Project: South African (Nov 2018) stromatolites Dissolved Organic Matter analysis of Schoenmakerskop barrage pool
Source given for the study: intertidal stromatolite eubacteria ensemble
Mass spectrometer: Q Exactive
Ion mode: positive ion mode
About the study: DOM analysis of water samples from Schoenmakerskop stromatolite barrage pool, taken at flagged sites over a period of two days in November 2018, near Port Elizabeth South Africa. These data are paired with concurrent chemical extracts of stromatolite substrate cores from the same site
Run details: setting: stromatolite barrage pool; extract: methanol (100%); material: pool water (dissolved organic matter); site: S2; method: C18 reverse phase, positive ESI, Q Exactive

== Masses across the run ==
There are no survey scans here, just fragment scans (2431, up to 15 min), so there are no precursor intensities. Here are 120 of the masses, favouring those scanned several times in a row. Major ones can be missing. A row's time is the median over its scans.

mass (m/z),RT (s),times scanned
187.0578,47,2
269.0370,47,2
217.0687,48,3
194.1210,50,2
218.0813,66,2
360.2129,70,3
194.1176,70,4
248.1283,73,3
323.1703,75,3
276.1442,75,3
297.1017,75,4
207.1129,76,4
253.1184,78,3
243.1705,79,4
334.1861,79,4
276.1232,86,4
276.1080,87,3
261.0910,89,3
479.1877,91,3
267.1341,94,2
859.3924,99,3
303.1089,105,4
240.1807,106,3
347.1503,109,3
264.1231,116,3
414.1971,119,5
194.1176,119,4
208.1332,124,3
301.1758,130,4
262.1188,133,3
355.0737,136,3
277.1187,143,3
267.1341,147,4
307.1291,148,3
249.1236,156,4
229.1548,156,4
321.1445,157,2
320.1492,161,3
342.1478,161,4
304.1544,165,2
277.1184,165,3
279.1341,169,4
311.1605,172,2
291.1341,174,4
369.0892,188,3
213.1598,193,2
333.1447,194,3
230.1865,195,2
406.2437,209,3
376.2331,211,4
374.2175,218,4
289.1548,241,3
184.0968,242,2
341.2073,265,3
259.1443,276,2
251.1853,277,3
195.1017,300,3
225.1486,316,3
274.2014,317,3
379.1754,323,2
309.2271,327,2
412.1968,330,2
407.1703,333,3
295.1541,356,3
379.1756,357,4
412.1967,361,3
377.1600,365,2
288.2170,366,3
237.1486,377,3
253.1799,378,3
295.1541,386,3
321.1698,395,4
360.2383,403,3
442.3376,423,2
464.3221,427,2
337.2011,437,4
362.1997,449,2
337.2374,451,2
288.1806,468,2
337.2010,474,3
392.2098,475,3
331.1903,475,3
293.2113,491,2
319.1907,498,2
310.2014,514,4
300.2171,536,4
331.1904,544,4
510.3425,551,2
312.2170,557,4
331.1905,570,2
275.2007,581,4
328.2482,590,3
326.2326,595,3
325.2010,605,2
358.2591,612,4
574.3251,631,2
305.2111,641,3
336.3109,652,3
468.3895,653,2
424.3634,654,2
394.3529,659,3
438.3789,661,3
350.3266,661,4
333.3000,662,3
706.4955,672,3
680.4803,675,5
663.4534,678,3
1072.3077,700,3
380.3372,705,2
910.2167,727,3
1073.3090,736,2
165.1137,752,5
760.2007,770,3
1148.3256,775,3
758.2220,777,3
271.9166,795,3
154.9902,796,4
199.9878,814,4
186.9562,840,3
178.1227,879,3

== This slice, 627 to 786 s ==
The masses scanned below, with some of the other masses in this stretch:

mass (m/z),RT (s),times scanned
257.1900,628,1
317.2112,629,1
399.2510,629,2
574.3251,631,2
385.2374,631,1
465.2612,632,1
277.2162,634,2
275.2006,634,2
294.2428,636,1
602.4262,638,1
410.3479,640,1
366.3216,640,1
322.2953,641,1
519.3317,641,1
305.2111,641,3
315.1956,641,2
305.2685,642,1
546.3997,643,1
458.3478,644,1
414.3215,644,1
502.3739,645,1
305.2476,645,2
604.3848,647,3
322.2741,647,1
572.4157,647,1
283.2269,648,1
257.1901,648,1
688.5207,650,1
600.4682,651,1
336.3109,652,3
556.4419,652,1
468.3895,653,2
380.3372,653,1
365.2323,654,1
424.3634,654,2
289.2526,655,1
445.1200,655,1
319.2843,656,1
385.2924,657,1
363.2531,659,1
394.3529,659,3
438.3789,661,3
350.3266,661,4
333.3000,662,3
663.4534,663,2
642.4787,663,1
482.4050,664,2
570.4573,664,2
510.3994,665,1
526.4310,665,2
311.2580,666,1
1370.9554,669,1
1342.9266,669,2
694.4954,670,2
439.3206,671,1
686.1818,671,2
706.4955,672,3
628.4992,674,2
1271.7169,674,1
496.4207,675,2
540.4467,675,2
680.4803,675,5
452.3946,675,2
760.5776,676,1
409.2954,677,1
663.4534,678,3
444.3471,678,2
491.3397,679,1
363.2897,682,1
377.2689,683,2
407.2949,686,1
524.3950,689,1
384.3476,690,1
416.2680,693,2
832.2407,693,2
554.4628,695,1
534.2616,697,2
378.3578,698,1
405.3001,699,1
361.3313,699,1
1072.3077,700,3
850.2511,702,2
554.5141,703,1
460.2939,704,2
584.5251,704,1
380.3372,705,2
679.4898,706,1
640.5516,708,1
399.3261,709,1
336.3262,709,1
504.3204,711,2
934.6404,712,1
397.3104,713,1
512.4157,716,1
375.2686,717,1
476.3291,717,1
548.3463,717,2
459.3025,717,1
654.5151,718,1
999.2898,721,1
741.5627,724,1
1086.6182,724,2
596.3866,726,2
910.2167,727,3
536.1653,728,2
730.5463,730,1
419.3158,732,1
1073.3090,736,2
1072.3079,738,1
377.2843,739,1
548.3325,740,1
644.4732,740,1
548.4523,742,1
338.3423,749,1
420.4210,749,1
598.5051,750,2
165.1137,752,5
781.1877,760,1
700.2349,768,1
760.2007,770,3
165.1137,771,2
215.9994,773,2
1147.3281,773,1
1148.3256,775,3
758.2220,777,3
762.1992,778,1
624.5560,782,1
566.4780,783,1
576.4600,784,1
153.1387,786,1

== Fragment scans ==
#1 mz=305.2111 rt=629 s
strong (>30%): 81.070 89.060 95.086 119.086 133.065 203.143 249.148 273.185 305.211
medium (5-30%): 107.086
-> Composition C19H29O3+; not identified further. Estimated probability 1.00.
Assigned peaks:
305.211 C19H29O3+ precursor
273.185 C18H25O2+ loss of CH4O
249.148 C15H21O3+ loss of C4H8
203.143 C14H19O+
133.065 C9H9O+
119.086 C9H11+
107.086 C8H11+
95.086 C7H11+
81.070 C6H9+

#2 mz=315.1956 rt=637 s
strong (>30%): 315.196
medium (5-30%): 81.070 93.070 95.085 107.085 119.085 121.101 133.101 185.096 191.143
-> Composition C20H27O3+; not identified further. Estimated probability 1.00.
Assigned peaks:
315.196 C20H27O3+ precursor
191.143 C13H19O+
185.096 C13H13O+
133.101 C10H13+
119.085 C9H11+
107.085 C8H11+
95.085 C7H11+
93.070 C7H9+
81.070 C6H9+

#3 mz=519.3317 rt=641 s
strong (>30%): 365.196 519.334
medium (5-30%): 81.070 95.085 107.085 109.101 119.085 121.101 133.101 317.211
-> Composition C30H47O7+; not identified further. Estimated probability 1.00.
Assigned peaks:
519.334 C30H47O7+ precursor
365.196 C20H29O6+
317.211 C20H29O3+
133.101 C10H13+
119.085 C9H11+
109.101 C8H13+
107.085 C8H11+
95.085 C7H11+
81.070 C6H9+

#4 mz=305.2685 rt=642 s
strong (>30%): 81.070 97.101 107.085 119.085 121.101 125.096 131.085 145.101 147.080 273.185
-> [M+H]+ of C17H36O4; a weak lead is 2-[2-(2-undecoxyethoxy)ethoxy]ethanol, CCCCCCCCCCCOCCOCCOCCO or something close to it. Estimated probability 0.52. Class: Organooxygen compounds. A better scan would help confirm this.
Assigned peaks:
125.096 C8H13O+
119.085 C9H11+
107.085 C8H11+
97.101 C7H13+
81.070 C6H9+

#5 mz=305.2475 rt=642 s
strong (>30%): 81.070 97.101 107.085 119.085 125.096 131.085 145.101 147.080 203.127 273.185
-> Composition C20H33O2+; not identified further. Estimated probability 1.00.
Assigned peaks:
147.080 C10H11O+
145.101 C11H13+
131.085 C10H11+
125.096 C8H13O+
119.085 C9H11+
107.085 C8H11+
97.101 C7H13+
81.070 C6H9+

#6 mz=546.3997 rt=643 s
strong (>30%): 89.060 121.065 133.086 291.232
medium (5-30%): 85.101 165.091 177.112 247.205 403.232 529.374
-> [M+NH4]+ of C29H52O8; a weak lead is CCCCCCCCCc1ccc(OCCOCCOCCOCCOCCOCCOCCO)cc1 or something close to it. Estimated probability 0.52.
Assigned peaks:
529.374 C29H53O8+ loss of NH3
403.232 C20H35O8+
291.232 C19H31O2+
247.205 C17H27O+
165.091 C10H13O2+
121.065 C8H9O+
85.101 C6H13+
Possible structures for C29H52O8 [M+NH4]+ (probability):
CCCCCCCCCc1ccc(OCCOCCOCCOCCOCCOCCOCCO)cc1: 23%
CCCCCCC(C)(C)c1ccc(OCCOCCOCCOCCOCCOCCOCCO)cc1: 11%
CCCCCCCCCc1ccccc1OCCOCCOCCOCCOCCOCCOCCO: 5%
CCC(C)CCC(CC)c1ccc(OCCOCCOCCOCCOCCOCCOCCO)cc1: 4%
none of these: 57%

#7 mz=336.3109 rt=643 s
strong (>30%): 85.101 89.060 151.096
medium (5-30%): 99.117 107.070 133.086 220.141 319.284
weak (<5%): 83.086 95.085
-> Likely Triethylene Glycol Monododecyl Ether, CCCCCCCCCCCCOCCOCCOCCO or a close isomer (C18H38O4, [M+NH4]+). Estimated probability 0.71. Class: Organooxygen compounds.
Assigned peaks:
319.284 C18H39O4+ loss of NH3
151.096 C6H15O4+
107.070 C4H11O3+
99.117 C7H15+
85.101 C6H13+
83.086 C6H11+

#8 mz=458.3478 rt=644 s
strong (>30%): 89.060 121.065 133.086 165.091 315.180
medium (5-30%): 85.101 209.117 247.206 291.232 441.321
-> Ion C25H48NO6+, likely [M+NH4]+ of C25H44O6; structure open. Estimated probability 0.99. Class: Benzene and substituted derivatives.
Assigned peaks:
441.321 C25H45O6+ loss of NH3
315.180 C16H27O6+
247.206 C17H27O+
209.117 C12H17O3+
165.091 C10H13O2+
121.065 C8H9O+
85.101 C6H13+
Possible structures for C25H44O6 [M+NH4]+ (probability):
CCCCCCC(C)(C)c1ccc(OCCOCCOCCOCCOCCO)cc1: 28%
CCCCCCCCCc1ccc(OCCOCCOCCOCCOCCO)cc1: 14%
none of these: 58%

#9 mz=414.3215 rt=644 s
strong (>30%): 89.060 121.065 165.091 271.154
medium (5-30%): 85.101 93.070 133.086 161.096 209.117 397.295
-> Ion C23H44NO5+, likely [M+NH4]+ of C23H40O5; structure open. Estimated probability 0.98.
Assigned peaks:
397.295 C23H41O5+ loss of NH3
271.154 C14H23O5+
209.117 C12H17O3+
165.091 C10H13O2+
161.096 C11H13O+
121.065 C8H9O+
93.070 C7H9+
85.101 C6H13+

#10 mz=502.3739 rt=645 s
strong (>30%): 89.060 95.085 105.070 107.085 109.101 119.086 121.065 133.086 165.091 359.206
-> Composition C27H52NO7+; not identified further. Estimated probability 1.00.
Assigned peaks:
359.206 C18H31O7+
165.091 C10H13O2+
121.065 C8H9O+
119.086 C9H11+
109.101 C8H13+
107.085 C8H11+
105.070 C8H9+
95.085 C7H11+

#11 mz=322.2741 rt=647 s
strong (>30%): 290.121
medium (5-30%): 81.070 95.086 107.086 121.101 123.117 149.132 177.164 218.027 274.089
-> Ion C20H36NO2+, likely [M+NH4]+ of C20H32O2; structure open. Some main peaks are unassigned, so the spectrum may be mixed.

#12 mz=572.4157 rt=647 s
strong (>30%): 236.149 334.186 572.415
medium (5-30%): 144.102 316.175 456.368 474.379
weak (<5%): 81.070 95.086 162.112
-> Ion formula probably C31H58NO8+.
Assigned peaks:
572.415 C31H58NO8+ precursor
474.379 C26H52NO6+ loss of C5H6O2
456.368 C26H50NO5+
334.186 C15H28NO7+
316.175 C15H26NO6+
236.149 C10H22NO5+
162.112 C7H16NO3+
144.102 C7H14NO2+
81.070 C6H9+

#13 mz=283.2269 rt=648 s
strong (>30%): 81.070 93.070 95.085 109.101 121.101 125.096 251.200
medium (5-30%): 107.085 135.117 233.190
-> A weak lead: FA 16:2;O methyl ester, C17H30O3, [M+H]+. Estimated probability 0.83.
Assigned peaks:
251.200 C16H27O2+ loss of CH4O
233.190 C16H25O+
135.117 C10H15+
125.096 C8H13O+
109.101 C8H13+
107.085 C8H11+
95.085 C7H11+
93.070 C7H9+
81.070 C6H9+

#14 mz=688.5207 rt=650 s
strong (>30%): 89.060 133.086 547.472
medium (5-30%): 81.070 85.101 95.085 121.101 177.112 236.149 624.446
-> Ion C34H74NO12+, likely [M+NH4]+ of C34H70O12; structure open. Estimated probability 0.92. Class: Organooxygen compounds.
Assigned peaks:
236.149 C10H22NO5+
177.112 C8H17O4+
133.086 C6H13O3+
95.085 C7H11+
89.060 C4H9O2+
85.101 C6H13+
81.070 C6H9+
Possible structures for C34H70O12 [M+NH4]+ (probability):
CCCCCCCCCCCCOCCOCCOCCOCCOCCOCCOCCOCCOCCOCCOCCO: 50%
none of these: 50%

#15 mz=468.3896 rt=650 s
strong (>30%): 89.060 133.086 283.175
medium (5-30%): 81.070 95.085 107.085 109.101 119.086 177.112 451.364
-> Ion formula probably C24H54NO7+. The call may need more than this one scan. Estimated probability 0.72.
Assigned peaks:
451.364 C24H51O7+ loss of NH3
283.175 C12H27O7+
119.086 C9H11+
109.101 C8H13+
107.085 C8H11+
95.085 C7H11+
81.070 C6H9+

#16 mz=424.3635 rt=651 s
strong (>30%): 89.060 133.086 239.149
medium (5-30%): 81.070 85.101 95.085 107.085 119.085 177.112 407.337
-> [M+NH4]+ of C22H46O6; a weak lead is Laureth-5, CCCCCCCCCCCCOCCOCCOCCOCCOCCO or something close to it. Estimated probability 0.50. Class: Organooxygen compounds.
Assigned peaks:
407.337 C22H47O6+ loss of NH3
239.149 C10H23O6+
119.085 C9H11+
107.085 C8H11+
95.085 C7H11+
85.101 C6H13+
81.070 C6H9+

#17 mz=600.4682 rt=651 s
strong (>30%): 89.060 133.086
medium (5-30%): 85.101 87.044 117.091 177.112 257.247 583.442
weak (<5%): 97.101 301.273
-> [M+NH4]+ of C30H62O10; a weak lead is CCCCCCCCCCOCC(C)OCC(C)OCCOCCOCCOCCOCCOCCOCCO or something close to it. Estimated probability 0.52. Class: Organooxygen compounds.
Assigned peaks:
583.442 C30H63O10+ loss of NH3
301.273 C18H37O3+
257.247 C16H33O2+
177.112 C8H17O4+
133.086 C6H13O3+
117.091 C6H13O2+
97.101 C7H13+
89.060 C4H9O2+
87.044 C4H7O2+
85.101 C6H13+
Possible structures for C30H62O10 [M+NH4]+ (probability):
CCCCCCCCCCOCC(C)OCC(C)OCCOCCOCCOCCOCCOCCOCCO: 38%
Polidocanol, CCCCCCCCCCCCOCCOCCOCCOCCOCCOCCOCCOCCOCCO: 3%
none of these: 59%

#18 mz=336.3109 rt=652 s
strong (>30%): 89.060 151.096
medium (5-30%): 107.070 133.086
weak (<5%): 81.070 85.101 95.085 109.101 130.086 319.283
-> Likely Triethylene Glycol Monododecyl Ether, CCCCCCCCCCCCOCCOCCOCCO or a close isomer (C18H38O4, [M+NH4]+). Estimated probability 0.72. Class: Organooxygen compounds.
Assigned peaks:
151.096 C6H15O4+
107.070 C4H11O3+
85.101 C6H13+

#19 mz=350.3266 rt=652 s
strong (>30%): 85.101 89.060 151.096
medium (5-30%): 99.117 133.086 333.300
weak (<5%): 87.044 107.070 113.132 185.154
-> [M+NH4]+ of C19H40O4; a weak lead is 2-[2-(2-tridecoxyethoxy)ethoxy]ethanol, CCCCCCCCCCCCCOCCOCCOCCO or something close to it. Estimated probability 0.57. Class: Organooxygen compounds.
Assigned peaks:
333.300 C19H41O4+ loss of NH3
151.096 C6H15O4+
113.132 C8H17+
107.070 C4H11O3+
99.117 C7H15+
87.044 C4H7O2+
85.101 C6H13+

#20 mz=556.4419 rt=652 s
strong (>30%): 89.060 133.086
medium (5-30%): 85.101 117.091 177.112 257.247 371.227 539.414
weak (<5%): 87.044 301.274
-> [M+NH4]+ of C28H58O9; a weak lead is Octaethylene glycol monododecyl ether, CCCCCCCCCCCCOCCOCCOCCOCCOCCOCCOCCOCCO or something close to it. Estimated probability 0.53. Class: Organooxygen compounds.
Assigned peaks:
539.414 C28H59O9+ loss of NH3
371.227 C16H35O9+
301.274 C18H37O3+
257.247 C16H33O2+
177.112 C8H17O4+
133.086 C6H13O3+
117.091 C6H13O2+
89.060 C4H9O2+
87.044 C4H7O2+
85.101 C6H13+
Possible structures for C28H58O9 [M+NH4]+ (probability):
Octaethylene glycol monododecyl ether, CCCCCCCCCCCCOCCOCCOCCOCCOCCOCCOCCOCCO: 41%
none of these: 59%

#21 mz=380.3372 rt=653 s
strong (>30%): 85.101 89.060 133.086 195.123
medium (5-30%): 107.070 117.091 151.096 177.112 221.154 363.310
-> Likely 3,6,9,12-Tetraoxatetracosan-1-ol, CCCCCCCCCCCCOCCOCCOCCOCCO or a close isomer (C20H42O5, [M+NH4]+). Estimated probability 0.80. Class: Organooxygen compounds.
Assigned peaks:
363.310 C20H43O5+ loss of NH3
195.123 C8H19O5+
151.096 C6H15O4+
117.091 C6H13O2+
107.070 C4H11O3+
85.101 C6H13+

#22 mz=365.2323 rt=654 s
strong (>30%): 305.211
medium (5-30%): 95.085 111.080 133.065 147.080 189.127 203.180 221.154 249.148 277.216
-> Ion C21H33O5+, likely [M+H]+ of C21H32O5; structure open. Estimated probability 0.84.
Assigned peaks:
305.211 C19H29O3+ loss of C2H4O2
277.216 C18H29O2+ loss of C3H4O3
249.148 C15H21O3+
221.154 C14H21O2+
203.180 C15H23+
189.127 C13H17O+
147.080 C10H11O+
133.065 C9H9O+
111.080 C7H11O+
95.085 C7H11+

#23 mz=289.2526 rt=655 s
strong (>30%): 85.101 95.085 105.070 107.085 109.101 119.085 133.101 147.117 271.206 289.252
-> Ion C20H33O+, likely [M+H]+ of C20H32O; structure open. Estimated probability 0.77.
Assigned peaks:
289.252 C20H33O+ precursor
147.117 C11H15+
133.101 C10H13+
119.085 C9H11+
109.101 C8H13+
107.085 C8H11+
105.070 C8H9+
95.085 C7H11+
85.101 C6H13+

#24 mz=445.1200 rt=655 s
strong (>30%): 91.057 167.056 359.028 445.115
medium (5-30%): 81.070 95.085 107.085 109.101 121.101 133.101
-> Reads as siloxane background ion. Estimated probability 0.63.

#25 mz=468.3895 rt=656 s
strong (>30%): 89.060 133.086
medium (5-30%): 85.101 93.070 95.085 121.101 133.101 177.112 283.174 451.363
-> Ion formula probably C24H54NO7+. Estimated probability 0.58.
Assigned peaks:
451.363 C24H51O7+ loss of NH3
283.174 C12H27O7+
133.101 C10H13+
95.085 C7H11+
93.070 C7H9+
85.101 C6H13+
Possible structures for C24H50O7 [M+NH4]+ (probability):
Hexaethylene glycol monododecyl ether, CCCCCCCCCCCCOCCOCCOCCOCCOCCOCCO: 12%
none of these: 88%

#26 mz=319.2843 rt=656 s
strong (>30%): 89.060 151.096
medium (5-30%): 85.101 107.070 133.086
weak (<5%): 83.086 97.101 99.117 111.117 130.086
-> This mass peaks at the same time as that of scan 7, and together they fit one molecule, C18H38O4, as [M+NH4]+ there and [M+H]+ here. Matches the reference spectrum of Triethylene Glycol Monododecyl Ether. Formula C18H38O4, ion [M+H]+, structure C(CO)OCCOCCOCCCCCCCCCCCC. The spectrum does not place double bonds or branches.
Assigned peaks:
151.096 C6H15O4+
111.117 C8H15+
107.070 C4H11O3+
99.117 C7H15+
97.101 C7H13+
85.101 C6H13+

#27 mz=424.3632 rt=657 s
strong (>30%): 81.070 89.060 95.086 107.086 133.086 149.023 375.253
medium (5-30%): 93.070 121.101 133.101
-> [M+NH4]+ of C22H46O6; a weak lead is Laureth-5, CCCCCCCCCCCCOCCOCCOCCOCCOCCO or something close to it. Estimated probability 0.52.
Assigned peaks:
133.101 C10H13+
107.086 C8H11+
95.086 C7H11+
93.070 C7H9+
81.070 C6H9+

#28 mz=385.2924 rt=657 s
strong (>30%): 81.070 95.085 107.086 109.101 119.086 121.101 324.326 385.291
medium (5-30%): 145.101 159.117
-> Comes out with scan 21, and together they fit one molecule, C20H42O5, as [M+NH4]+ there and [M+Na]+ here. So this ion is probably C20H42NaO5+.
Assigned peaks:
385.291 C20H42NaO5+ precursor
159.117 C12H15+
145.101 C11H13+
119.086 C9H11+
109.101 C8H13+
107.086 C8H11+
95.085 C7H11+
81.070 C6H9+

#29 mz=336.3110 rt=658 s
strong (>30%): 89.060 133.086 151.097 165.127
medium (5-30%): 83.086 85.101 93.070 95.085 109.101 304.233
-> Likely Triethylene Glycol Monododecyl Ether, CCCCCCCCCCCCOCCOCCOCCO or a close isomer (C18H38O4, [M+NH4]+). Estimated probability 0.74.
Assigned peaks:
165.127 C11H17O+
151.097 C6H15O4+
109.101 C8H13+
95.085 C7H11+
93.070 C7H9+
85.101 C6H13+
83.086 C6H11+

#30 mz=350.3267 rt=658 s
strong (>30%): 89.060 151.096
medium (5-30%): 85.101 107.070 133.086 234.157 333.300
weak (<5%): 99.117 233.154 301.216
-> [M+NH4]+ of C19H40O4; a weak lead is 2-[2-(2-tridecoxyethoxy)ethoxy]ethanol, CCCCCCCCCCCCCOCCOCCOCCO or something close to it. Estimated probability 0.57. Class: Organooxygen compounds.
Assigned peaks:
333.300 C19H41O4+ loss of NH3
151.096 C6H15O4+
107.070 C4H11O3+
85.101 C6H13+

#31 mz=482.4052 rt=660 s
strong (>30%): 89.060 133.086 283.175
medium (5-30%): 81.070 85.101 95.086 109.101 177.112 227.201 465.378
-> Ion C25H56NO7+, likely [M+NH4]+ of C25H52O7; structure open. Estimated probability 0.81.
Assigned peaks:
465.378 C25H53O7+ loss of NH3
283.175 C12H27O7+
227.201 C14H27O2+
109.101 C8H13+
95.086 C7H11+
85.101 C6H13+
81.070 C6H9+
Possible structures for C25H52O7 [M+NH4]+ (probability):
CCCCCCCCCCCCCOCCOCCOCCOCCOCCOCCO: 13%
CCCCCCCCCCCC(C)OCCOCCOCCOCCOCCOCCO (in silico): 7%
none of these: 80%

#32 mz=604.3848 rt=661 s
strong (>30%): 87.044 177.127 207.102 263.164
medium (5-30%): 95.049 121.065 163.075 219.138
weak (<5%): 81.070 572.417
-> [M+NH4]+ of C34H50O8, probably Cc1cc(CCC(=O)OCCOCCOCCOC(=O)CCc2cc(C)c(O)c(C(C)(C)C)c2)cc(C(C)(C)C)c1O. Estimated probability 0.82. Class: Benzene and substituted derivatives.
Assigned peaks:
263.164 C16H23O3+ (*CCOC(=O)CCc1cc(C)c(O)c(C(C)(C)C)c1)
219.138 C14H19O2+ (*C(=O)CCc1cc(C)c(O)c(C(C)(C)C)c1)
207.102 C12H15O3+
177.127 C12H17O+ (*Cc1cc(C)c(O)c(C(C)(C)C)c1)
163.075 C10H11O2+
121.065 C8H9O+
95.049 C6H7O+
87.044 C4H7O2+
Possible structures for C34H50O8 [M+NH4]+ (probability):
Cc1cc(CCC(=O)OCCOCCOCCOC(=O)CCc2cc(C)c(O)c(C(C)(C)C)c2)cc(C(C)(C)C)c1O: 82%
none of these: 18%

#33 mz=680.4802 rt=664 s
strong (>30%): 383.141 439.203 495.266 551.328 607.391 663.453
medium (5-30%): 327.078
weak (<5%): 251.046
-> [M+NH4]+ of C42H63O4P, probably Tris(2,4-di-tert-butylphenyl)phosphate, CC(C)(C)c1ccc(OP(=O)(Oc2ccc(C(C)(C)C)cc2C(C)(C)C)Oc2ccc(C(C)(C)C)cc2C(C)(C)C)c(C(C)(C)C)c1. Estimated probability 0.84. Class: Organic phosphoric acids and derivatives.
Assigned peaks:
663.453 C42H64O4P+ loss of NH3
607.391 C38H56O4P+ loss of C4H11N
551.328 C34H48O4P+
495.266 C30H40O4P+
439.203 C26H32O4P+
383.141 C22H24O4P+
327.078 C18H16O4P+
Possible structures for C42H63O4P [M+NH4]+ (probability):
Tris(2,4-di-tert-butylphenyl)phosphate, CC(C)(C)c1ccc(OP(=O)(Oc2ccc(C(C)(C)C)cc2C(C)(C)C)Oc2ccc(C(C)(C)C)cc2C(C)(C)C)c(C(C)(C)C)c1: 84%
none of these: 16%

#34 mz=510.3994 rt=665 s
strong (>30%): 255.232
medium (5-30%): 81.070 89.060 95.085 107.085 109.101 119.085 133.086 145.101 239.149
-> Ion C26H56NO8+, likely [M+NH4]+ of C26H52O8; structure open. Estimated probability 0.88. Class: Carboxylic acids and derivatives. A better scan would help confirm this.
Assigned peaks:
255.232 C16H31O2+
239.149 C10H23O6+
145.101 C11H13+
133.086 C6H13O3+
119.085 C9H11+
109.101 C8H13+
107.085 C8H11+
95.085 C7H11+
89.060 C4H9O2+
81.070 C6H9+
Possible structures for C26H52O8 [M+NH4]+ (probability):
CCCCCCCCCCCCCOCCOCCOCCOCCOCCOCC(=O)OC: 42%
none of these: 58%

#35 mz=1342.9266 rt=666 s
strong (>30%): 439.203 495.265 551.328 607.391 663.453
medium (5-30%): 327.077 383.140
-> Ion formula probably C84H130NO8P2+. Another ion of the same compound would help confirm this. Some main peaks are unassigned, so the spectrum may be mixed.

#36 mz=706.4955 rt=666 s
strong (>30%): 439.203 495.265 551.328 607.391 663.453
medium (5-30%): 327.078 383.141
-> Ranked ion formulas (unconfirmed): C44H69NO4P+, score 0.10. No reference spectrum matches.

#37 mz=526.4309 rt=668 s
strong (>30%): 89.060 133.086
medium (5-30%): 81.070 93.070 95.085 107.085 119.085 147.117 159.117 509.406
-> Ion C27H60NO8+, likely [M+NH4]+ of C27H56O8; structure open. Estimated probability 0.90. Class: Organooxygen compounds. A better scan would help confirm this.
Assigned peaks:
509.406 C27H57O8+ loss of NH3
159.117 C12H15+
147.117 C11H15+
119.085 C9H11+
107.085 C8H11+
95.085 C7H11+
93.070 C7H9+
81.070 C6H9+
Possible structures for C27H56O8 [M+NH4]+ (probability):
CCCCCCCCCCCCCOCCOCCOCCOCCOCCOCCOCCO: 17%
CCCCCCCCCCCC(C)OCCOCCOCCOCCOCCOCCOCCO (in silico): 9%
none of these: 74%

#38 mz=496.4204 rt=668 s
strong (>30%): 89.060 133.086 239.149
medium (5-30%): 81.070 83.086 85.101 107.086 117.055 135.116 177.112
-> [M+NH4]+ of C26H54O7; a weak lead is 3,6,9,12,15,18-Hexaoxadotriacontan-1-ol, CCCCCCCCCCCCCCOCCOCCOCCOCCOCCOCCO or something close to it. Estimated probability 0.53. Class: Organooxygen compounds.
Assigned peaks:
239.149 C10H23O6+
135.116 C10H15+
117.055 C5H9O3+
107.086 C8H11+
85.101 C6H13+
83.086 C6H11+
81.070 C6H9+

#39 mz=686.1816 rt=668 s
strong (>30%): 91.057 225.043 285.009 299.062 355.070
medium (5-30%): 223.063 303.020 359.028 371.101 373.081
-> Reads as siloxane background ion. Estimated probability 0.95.

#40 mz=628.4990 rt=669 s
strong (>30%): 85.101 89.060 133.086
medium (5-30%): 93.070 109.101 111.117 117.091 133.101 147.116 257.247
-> Ion C32H70NO10+, likely [M+NH4]+ of C32H66O10; structure open. Estimated probability 0.82. Class: Organooxygen compounds.
Assigned peaks:
257.247 C16H33O2+
147.116 C11H15+
133.101 C10H13+
133.086 C6H13O3+
117.091 C6H13O2+
111.117 C8H15+
109.101 C8H13+
93.070 C7H9+
89.060 C4H9O2+
85.101 C6H13+

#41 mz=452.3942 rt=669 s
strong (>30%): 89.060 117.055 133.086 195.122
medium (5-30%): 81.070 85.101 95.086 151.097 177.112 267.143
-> [M+NH4]+ of C24H50O6; a weak lead is CCCCCCCCCCCCCCOCCOCCOCCOCCOCCO or something close to it. Estimated probability 0.52. Class: Organooxygen compounds.
Assigned peaks:
195.122 C8H19O5+
151.097 C6H15O4+
117.055 C5H9O3+
95.086 C7H11+
85.101 C6H13+
81.070 C6H9+
Possible structures for C24H50O6 [M+NH4]+ (probability):
CCCCCCCCCCCCCCOCCOCCOCCOCCOCCO: 27%
none of these: 73%

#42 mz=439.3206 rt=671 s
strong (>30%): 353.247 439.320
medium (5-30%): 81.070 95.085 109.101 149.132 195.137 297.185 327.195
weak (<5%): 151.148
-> Composition C29H43O3+; not identified further. Estimated probability 0.97.
Assigned peaks:
439.320 C29H43O3+ precursor
353.247 C24H33O2+ loss of C5H10O
327.195 C21H27O3+
297.185 C20H25O2+
195.137 C12H19O2+
151.148 C11H19+
149.132 C11H17+
109.101 C8H13+
95.085 C7H11+
81.070 C6H9+

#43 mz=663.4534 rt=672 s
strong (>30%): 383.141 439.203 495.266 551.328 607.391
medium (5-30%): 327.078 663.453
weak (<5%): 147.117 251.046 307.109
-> Appears at about the same time as scan 33, and together they fit one molecule, C42H63O4P, as [M+NH4]+ there and [M+H]+ here. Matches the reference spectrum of Tris(2,4-di-tert-butylphenyl)phosphate. Formula C42H63O4P, ion [M+H]+, structure CC(C)(C)c1ccc(OP(=O)(Oc2ccc(C(C)(C)C)cc2C(C)(C)C)Oc2ccc(C(C)(C)C)cc2C(C)(C)C)c(C(C)(C)C)c1. (Organic acids and derivatives / Organic phosphoric acids and derivatives).
Assigned peaks:
663.453 C42H64O4P+ precursor
607.391 C38H56O4P+ loss of C4H8
551.328 C34H48O4P+
495.266 C30H40O4P+
439.203 C26H32O4P+
383.141 C22H24O4P+

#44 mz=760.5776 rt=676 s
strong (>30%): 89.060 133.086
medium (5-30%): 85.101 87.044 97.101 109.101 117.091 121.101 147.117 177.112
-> Ion C38H82NO13+, likely [M+NH4]+ of C38H78O13; structure open. Estimated probability 0.96. Class: Organooxygen compounds.
Assigned peaks:
177.112 C8H17O4+
147.117 C11H15+
133.086 C6H13O3+
117.091 C6H13O2+
109.101 C8H13+
97.101 C7H13+
89.060 C4H9O2+
87.044 C4H7O2+
85.101 C6H13+
Possible structures for C38H78O13 [M+NH4]+ (probability):
CCCCCCCCCCCCCCOCCOCCOCCOCCOCCOCCOCCOCCOCCOCCOCCOCCO: 48%
none of these: 52%

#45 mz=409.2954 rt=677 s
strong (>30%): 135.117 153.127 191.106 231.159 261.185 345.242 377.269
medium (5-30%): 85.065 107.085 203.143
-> Ion C24H41O5+, likely [M+H]+ of C24H40O5; structure open. Estimated probability 0.90.
Assigned peaks:
377.269 C23H37O4+ loss of CH4O
345.242 C22H33O3+
261.185 C17H25O2+
231.159 C12H23O4+
203.143 C14H19O+
191.106 C12H15O2+
153.127 C10H17O+
135.117 C10H15+
107.085 C8H11+
85.065 C5H9O+

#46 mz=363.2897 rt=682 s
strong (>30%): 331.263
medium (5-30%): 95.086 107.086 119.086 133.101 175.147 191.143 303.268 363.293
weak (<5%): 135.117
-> Composition C23H39O3+; not identified further. Estimated probability 1.00.
Assigned peaks:
363.293 C23H39O3+ precursor
331.263 C22H35O2+ loss of CH4O
303.268 C21H35O+ loss of C2H4O2
191.143 C13H19O+
175.147 C13H19+
135.117 C10H15+
133.101 C10H13+
119.086 C9H11+
107.086 C8H11+
95.086 C7H11+

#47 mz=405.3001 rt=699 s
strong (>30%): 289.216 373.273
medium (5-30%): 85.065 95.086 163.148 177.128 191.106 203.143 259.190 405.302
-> Composition C25H41O4+; not identified further. Estimated probability 0.97.
Assigned peaks:
405.302 C25H41O4+ precursor
373.273 C24H37O3+ loss of CH4O
289.216 C19H29O2+
259.190 C14H27O4+
203.143 C14H19O+
191.106 C12H15O2+
177.128 C12H17O+
163.148 C12H19+
95.086 C7H11+
85.065 C5H9O+

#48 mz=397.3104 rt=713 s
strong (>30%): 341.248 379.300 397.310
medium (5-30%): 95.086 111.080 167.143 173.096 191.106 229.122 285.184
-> Ion formula probably C27H41O2+. Estimated probability 0.85.
Assigned peaks:
397.310 C27H41O2+ precursor
379.300 C27H39O+ loss of H2O
341.248 C23H33O2+ loss of C4H8
285.184 C19H25O2+
229.122 C15H17O2+
191.106 C12H15O2+
173.096 C12H13O+
167.143 C11H19O+
111.080 C7H11O+
95.086 C7H11+

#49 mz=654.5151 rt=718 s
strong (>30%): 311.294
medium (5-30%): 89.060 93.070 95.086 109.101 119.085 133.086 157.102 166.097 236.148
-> Ion C34H72NO10+, likely [M+NH4]+ of C34H68O10; structure open. Estimated probability 0.96.
Assigned peaks:
311.294 C20H39O2+
157.102 C12H13+
119.085 C9H11+
109.101 C8H13+
95.086 C7H11+
93.070 C7H9+
Possible structures for C34H68O10 [M+NH4]+ (probability):
CCCCCCCCCCCCCCCCCC(=O)OCCOCCOCCOCCOCCOCCOCCOCCO: 26%
none of these: 74%

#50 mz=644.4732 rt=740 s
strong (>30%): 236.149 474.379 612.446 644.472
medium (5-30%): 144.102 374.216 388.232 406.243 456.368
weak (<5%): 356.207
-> Ion formula probably C35H66NO9+. Estimated probability 0.87.
Assigned peaks:
644.472 C35H66NO9+ precursor
612.446 C34H62NO8+ loss of CH4O
474.379 C26H52NO6+
456.368 C26H50NO5+
406.243 C19H36NO8+
388.232 C19H34NO7+
374.216 C18H32NO7+
356.207 C18H30NO6+
236.149 C10H22NO5+
144.102 C7H14NO2+

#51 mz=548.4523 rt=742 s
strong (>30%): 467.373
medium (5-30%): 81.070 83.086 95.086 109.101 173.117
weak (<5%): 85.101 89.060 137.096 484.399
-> Ion C30H62NO7+, likely [M+NH4]+ of C30H58O7; structure open. Estimated probability 0.95.
Assigned peaks:
484.399 C28H54NO5+
467.373 C28H51O5+
173.117 C9H17O3+
109.101 C8H13+
95.086 C7H11+
85.101 C6H13+
83.086 C6H11+
81.070 C6H9+

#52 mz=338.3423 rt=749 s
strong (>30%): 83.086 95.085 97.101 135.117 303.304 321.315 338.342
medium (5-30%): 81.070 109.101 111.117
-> Ion C22H44NO+, likely [M+H]+ of C22H43NO; structure open. Estimated probability 0.96. Class: Fatty Acyls.
Assigned peaks:
338.342 C22H44NO+ precursor
321.315 C22H41O+ loss of NH3
303.304 C22H39+ loss of H2O + NH3
135.117 C10H15+
111.117 C8H15+
109.101 C8H13+
97.101 C7H13+
95.085 C7H11+
83.086 C6H11+
81.070 C6H9+

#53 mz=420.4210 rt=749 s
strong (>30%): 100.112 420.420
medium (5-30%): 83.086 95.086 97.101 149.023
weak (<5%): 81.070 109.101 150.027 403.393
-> Ranked ion formulas (unconfirmed): C28H54NO+, score 0.70. If right, neutral C28H53NO, [M+H]+. If C28H54NO+: assigned ions: 100.112 C6H14N+, 97.101 C7H13+, 95.086 C7H11+, 83.086 C6H11+, 81.070 C6H9+. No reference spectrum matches.

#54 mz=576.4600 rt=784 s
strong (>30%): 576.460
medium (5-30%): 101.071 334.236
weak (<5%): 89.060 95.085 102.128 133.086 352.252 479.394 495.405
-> Ion C33H63NNaO5+, likely [M+Na]+ of C33H63NO5; structure open. Estimated probability 0.93. Class: Carboxylic acids and derivatives. Another ion of the same compound would help confirm this.
Assigned peaks:
576.460 C33H63NNaO5+ precursor
495.405 C30H55O5+ loss of C3H8NNa
334.236 C18H33NNaO3+
102.128 C6H16N+
95.085 C7H11+

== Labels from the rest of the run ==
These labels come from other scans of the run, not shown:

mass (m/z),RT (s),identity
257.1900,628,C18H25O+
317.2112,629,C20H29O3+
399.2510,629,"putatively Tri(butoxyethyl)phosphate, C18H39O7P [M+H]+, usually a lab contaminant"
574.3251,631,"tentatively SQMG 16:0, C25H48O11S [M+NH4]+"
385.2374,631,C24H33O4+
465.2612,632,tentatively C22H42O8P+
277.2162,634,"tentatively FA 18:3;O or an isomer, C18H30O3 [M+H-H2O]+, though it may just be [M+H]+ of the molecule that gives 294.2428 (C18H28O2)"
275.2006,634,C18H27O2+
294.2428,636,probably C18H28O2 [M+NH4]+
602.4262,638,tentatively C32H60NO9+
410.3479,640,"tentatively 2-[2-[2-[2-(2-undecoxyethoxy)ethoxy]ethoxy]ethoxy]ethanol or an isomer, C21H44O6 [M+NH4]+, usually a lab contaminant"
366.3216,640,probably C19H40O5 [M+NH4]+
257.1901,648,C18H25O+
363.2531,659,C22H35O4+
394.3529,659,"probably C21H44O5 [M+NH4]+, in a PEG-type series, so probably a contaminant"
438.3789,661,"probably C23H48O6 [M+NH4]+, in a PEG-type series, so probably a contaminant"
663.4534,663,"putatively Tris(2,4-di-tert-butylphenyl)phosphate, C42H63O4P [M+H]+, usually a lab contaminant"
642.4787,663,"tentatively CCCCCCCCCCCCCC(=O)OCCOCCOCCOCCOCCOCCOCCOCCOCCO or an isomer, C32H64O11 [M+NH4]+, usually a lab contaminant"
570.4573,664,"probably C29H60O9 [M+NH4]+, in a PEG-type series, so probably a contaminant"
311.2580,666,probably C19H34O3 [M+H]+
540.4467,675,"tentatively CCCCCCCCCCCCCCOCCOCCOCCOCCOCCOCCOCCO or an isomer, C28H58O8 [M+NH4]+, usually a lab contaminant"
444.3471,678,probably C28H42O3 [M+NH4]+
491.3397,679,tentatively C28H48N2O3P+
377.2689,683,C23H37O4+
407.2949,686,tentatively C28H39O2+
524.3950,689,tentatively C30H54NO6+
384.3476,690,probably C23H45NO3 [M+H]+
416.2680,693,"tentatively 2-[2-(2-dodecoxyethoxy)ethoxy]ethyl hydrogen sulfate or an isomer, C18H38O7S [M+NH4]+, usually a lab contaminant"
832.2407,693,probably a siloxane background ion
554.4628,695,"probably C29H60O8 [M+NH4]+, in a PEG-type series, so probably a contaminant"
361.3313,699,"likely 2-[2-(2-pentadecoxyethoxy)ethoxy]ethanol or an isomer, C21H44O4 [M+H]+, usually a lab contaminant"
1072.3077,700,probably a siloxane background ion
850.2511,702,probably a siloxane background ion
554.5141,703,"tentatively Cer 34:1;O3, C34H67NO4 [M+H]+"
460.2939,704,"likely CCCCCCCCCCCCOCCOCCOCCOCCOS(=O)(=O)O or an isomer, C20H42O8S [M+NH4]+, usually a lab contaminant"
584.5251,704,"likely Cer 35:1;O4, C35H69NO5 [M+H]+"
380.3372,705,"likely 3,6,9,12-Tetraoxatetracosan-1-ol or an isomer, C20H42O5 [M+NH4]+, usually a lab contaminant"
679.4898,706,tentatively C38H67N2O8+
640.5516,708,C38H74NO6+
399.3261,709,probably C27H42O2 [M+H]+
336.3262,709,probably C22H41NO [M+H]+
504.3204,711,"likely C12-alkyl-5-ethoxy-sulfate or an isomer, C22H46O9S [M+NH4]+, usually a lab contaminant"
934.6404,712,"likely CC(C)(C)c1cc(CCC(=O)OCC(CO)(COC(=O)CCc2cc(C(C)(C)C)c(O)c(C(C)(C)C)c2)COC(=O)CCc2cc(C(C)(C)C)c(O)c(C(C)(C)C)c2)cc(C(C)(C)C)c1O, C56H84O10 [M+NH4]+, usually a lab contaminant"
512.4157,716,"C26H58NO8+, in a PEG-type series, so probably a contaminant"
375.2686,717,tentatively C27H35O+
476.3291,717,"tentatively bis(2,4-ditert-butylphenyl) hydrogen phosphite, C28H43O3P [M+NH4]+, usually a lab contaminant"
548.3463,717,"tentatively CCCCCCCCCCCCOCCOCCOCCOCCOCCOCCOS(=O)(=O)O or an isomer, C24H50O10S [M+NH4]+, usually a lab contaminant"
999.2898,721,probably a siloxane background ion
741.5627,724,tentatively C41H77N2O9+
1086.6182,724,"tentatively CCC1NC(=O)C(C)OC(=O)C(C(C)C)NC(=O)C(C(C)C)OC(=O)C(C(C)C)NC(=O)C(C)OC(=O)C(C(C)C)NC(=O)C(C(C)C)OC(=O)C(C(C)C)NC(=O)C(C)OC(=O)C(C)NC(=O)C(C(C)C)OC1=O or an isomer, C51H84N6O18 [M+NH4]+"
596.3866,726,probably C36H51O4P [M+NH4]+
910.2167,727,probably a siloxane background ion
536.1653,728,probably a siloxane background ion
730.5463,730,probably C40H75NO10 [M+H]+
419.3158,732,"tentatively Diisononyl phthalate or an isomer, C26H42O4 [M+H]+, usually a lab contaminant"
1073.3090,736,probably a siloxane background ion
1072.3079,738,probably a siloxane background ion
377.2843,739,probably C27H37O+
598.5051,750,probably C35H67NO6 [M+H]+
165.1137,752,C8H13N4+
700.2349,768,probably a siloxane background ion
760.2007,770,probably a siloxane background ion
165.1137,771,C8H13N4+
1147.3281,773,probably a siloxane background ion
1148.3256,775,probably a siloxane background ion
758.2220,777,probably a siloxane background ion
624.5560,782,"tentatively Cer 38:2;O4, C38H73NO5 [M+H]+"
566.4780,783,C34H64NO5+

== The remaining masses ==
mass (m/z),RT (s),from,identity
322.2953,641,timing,"probably [M+NH4]+ of the molecule that gives 305.2685 (tentatively 2-[2-(2-undecoxyethoxy)ethoxy]ethanol or an isomer), usually a lab contaminant"
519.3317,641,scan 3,C30H47O7+
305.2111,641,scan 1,C19H29O3+
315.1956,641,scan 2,C20H27O3+
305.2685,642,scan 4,"tentatively 2-[2-(2-undecoxyethoxy)ethoxy]ethanol or an isomer, C17H36O4 [M+H]+, usually a lab contaminant"
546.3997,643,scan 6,"tentatively CCCCCCCCCc1ccc(OCCOCCOCCOCCOCCOCCOCCO)cc1 or an isomer, C29H52O8 [M+NH4]+, usually a lab contaminant"
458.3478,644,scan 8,"probably C25H44O6 [M+NH4]+, in a PEG-type series, so probably a contaminant"
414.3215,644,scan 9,"probably C23H40O5 [M+NH4]+, in a PEG-type series, so probably a contaminant"
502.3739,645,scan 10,"C27H52NO7+, in a PEG-type series, so probably a contaminant"
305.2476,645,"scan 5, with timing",probably [M+H]+ of the molecule that gives 322.2741 (C20H32O2)
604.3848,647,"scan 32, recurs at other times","likely Cc1cc(CCC(=O)OCCOCCOCCOC(=O)CCc2cc(C)c(O)c(C(C)(C)C)c2)cc(C(C)(C)C)c1O, C34H50O8 [M+NH4]+, usually a lab contaminant (perhaps background, or a peak's tail)"
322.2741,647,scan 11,probably C20H32O2 [M+NH4]+ (the spectrum may be mixed)
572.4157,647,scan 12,tentatively C31H58NO8+
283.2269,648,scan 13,"tentatively FA 16:2;O methyl ester, C17H30O3 [M+H]+"
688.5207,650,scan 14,probably C34H70O12 [M+NH4]+
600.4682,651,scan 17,"tentatively CCCCCCCCCCOCC(C)OCC(C)OCCOCCOCCOCCOCCOCCOCCO or an isomer, C30H62O10 [M+NH4]+, usually a lab contaminant"
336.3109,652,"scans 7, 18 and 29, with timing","probably [M+NH4]+ of the molecule that gives 319.2843 (putatively Triethylene Glycol Monododecyl Ether or an isomer), usually a lab contaminant"
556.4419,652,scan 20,"tentatively Octaethylene glycol monododecyl ether or an isomer, C28H58O9 [M+NH4]+, usually a lab contaminant"
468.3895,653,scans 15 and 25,"tentatively C24H54NO7+, in a PEG-type series, so probably a contaminant"
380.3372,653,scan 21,"likely 3,6,9,12-Tetraoxatetracosan-1-ol or an isomer, C20H42O5 [M+NH4]+, usually a lab contaminant"
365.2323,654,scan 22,probably C21H32O5 [M+H]+
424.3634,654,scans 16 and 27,"tentatively Laureth-5 or an isomer, C22H46O6 [M+NH4]+, usually a lab contaminant"
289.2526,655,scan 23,probably C20H32O [M+H]+
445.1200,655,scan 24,probably a siloxane background ion
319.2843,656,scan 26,"putatively Triethylene Glycol Monododecyl Ether or an isomer, C18H38O4 [M+H]+, usually a lab contaminant"
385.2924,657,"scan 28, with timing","probably [M+Na]+ of the molecule that gives 380.3372 (likely 3,6,9,12-Tetraoxatetracosan-1-ol or an isomer), usually a lab contaminant"
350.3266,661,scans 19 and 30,"tentatively 2-[2-(2-tridecoxyethoxy)ethoxy]ethanol or an isomer, C19H40O4 [M+NH4]+, usually a lab contaminant"
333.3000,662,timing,"probably [M+H]+ of the molecule that gives 350.3266 (tentatively 2-[2-(2-tridecoxyethoxy)ethoxy]ethanol or an isomer), usually a lab contaminant"
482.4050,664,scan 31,"probably C25H52O7 [M+NH4]+, in a PEG-type series, so probably a contaminant"
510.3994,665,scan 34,probably C26H52O8 [M+NH4]+
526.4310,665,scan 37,"probably C27H56O8 [M+NH4]+, in a PEG-type series, so probably a contaminant"
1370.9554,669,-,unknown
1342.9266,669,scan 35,tentatively C84H130NO8P2+ (the spectrum may be mixed)
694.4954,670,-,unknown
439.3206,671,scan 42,C29H43O3+
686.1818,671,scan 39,probably a siloxane background ion
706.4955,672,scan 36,unknown
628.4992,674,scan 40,"probably C32H66O10 [M+NH4]+, in a PEG-type series, so probably a contaminant"
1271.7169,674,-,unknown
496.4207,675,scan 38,"tentatively 3,6,9,12,15,18-Hexaoxadotriacontan-1-ol or an isomer, C26H54O7 [M+NH4]+, usually a lab contaminant"
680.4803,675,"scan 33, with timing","probably [M+NH4]+ of the molecule that gives 663.4534 (putatively Tris(2,4-di-tert-butylphenyl)phosphate), usually a lab contaminant"
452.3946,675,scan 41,"tentatively CCCCCCCCCCCCCCOCCOCCOCCOCCOCCO or an isomer, C24H50O6 [M+NH4]+, usually a lab contaminant"
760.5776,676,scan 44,probably C38H78O13 [M+NH4]+
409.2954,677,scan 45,probably C24H40O5 [M+H]+
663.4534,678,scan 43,"putatively Tris(2,4-di-tert-butylphenyl)phosphate, C42H63O4P [M+H]+, usually a lab contaminant"
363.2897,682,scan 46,C23H39O3+
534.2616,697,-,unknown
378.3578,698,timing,"probably [M+NH4]+ of the molecule that gives 361.3313 (likely 2-[2-(2-pentadecoxyethoxy)ethoxy]ethanol or an isomer), usually a lab contaminant"
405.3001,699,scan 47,C25H41O4+
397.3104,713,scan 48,tentatively C27H41O2+
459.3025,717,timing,"probably [M+H]+ of the molecule that gives 476.3291 (C28H43O3P), usually a lab contaminant"
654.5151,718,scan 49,probably C34H68O10 [M+NH4]+
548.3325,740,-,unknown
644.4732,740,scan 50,tentatively C35H66NO9+
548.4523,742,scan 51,probably C30H58O7 [M+NH4]+
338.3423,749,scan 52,probably C22H43NO [M+H]+
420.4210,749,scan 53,unknown
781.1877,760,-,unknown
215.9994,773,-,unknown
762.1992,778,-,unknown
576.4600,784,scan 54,probably C33H63NO5 [M+Na]+
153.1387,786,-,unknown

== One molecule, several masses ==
- At 642 s, 2 masses probably come from one molecule, tentatively 2-[2-(2-undecoxyethoxy)ethoxy]ethanol or an isomer (C17H36O4), usually a lab contaminant: 305.2685 [M+H]+ and 322.2953 [M+NH4]+.
- At 647 s, 2 masses probably come from one molecule, C20H32O2: 322.2741 [M+NH4]+ and 305.2476 [M+H]+.
- At 653 s, 2 masses probably come from one molecule, likely 3,6,9,12-Tetraoxatetracosan-1-ol or an isomer (C20H42O5), usually a lab contaminant: 380.3372 [M+NH4]+ and 385.2924 [M+Na]+.
- At 656 s, 2 masses probably come from one molecule, putatively Triethylene Glycol Monododecyl Ether or an isomer (C18H38O4), usually a lab contaminant: 319.2843 [M+H]+ and 336.3109 [M+NH4]+.
- At 661 s, 2 masses probably come from one molecule, tentatively 2-[2-(2-tridecoxyethoxy)ethoxy]ethanol or an isomer (C19H40O4), usually a lab contaminant: 350.3266 [M+NH4]+ and 333.3000 [M+H]+.
- At 678 s, 2 masses probably come from one molecule, putatively Tris(2,4-di-tert-butylphenyl)phosphate (C42H63O4P), usually a lab contaminant: 663.4534 [M+H]+ and 680.4803 [M+NH4]+.
- At 699 s, 2 masses probably come from one molecule, likely 2-[2-(2-pentadecoxyethoxy)ethoxy]ethanol or an isomer (C21H44O4), usually a lab contaminant: 361.3313 [M+H]+ and 378.3578 [M+NH4]+.
- At 717 s, 2 masses probably come from one molecule, tentatively bis(2,4-ditert-butylphenyl) hydrogen phosphite (C28H43O3P), usually a lab contaminant: 476.3291 [M+NH4]+ and 459.3025 [M+H]+.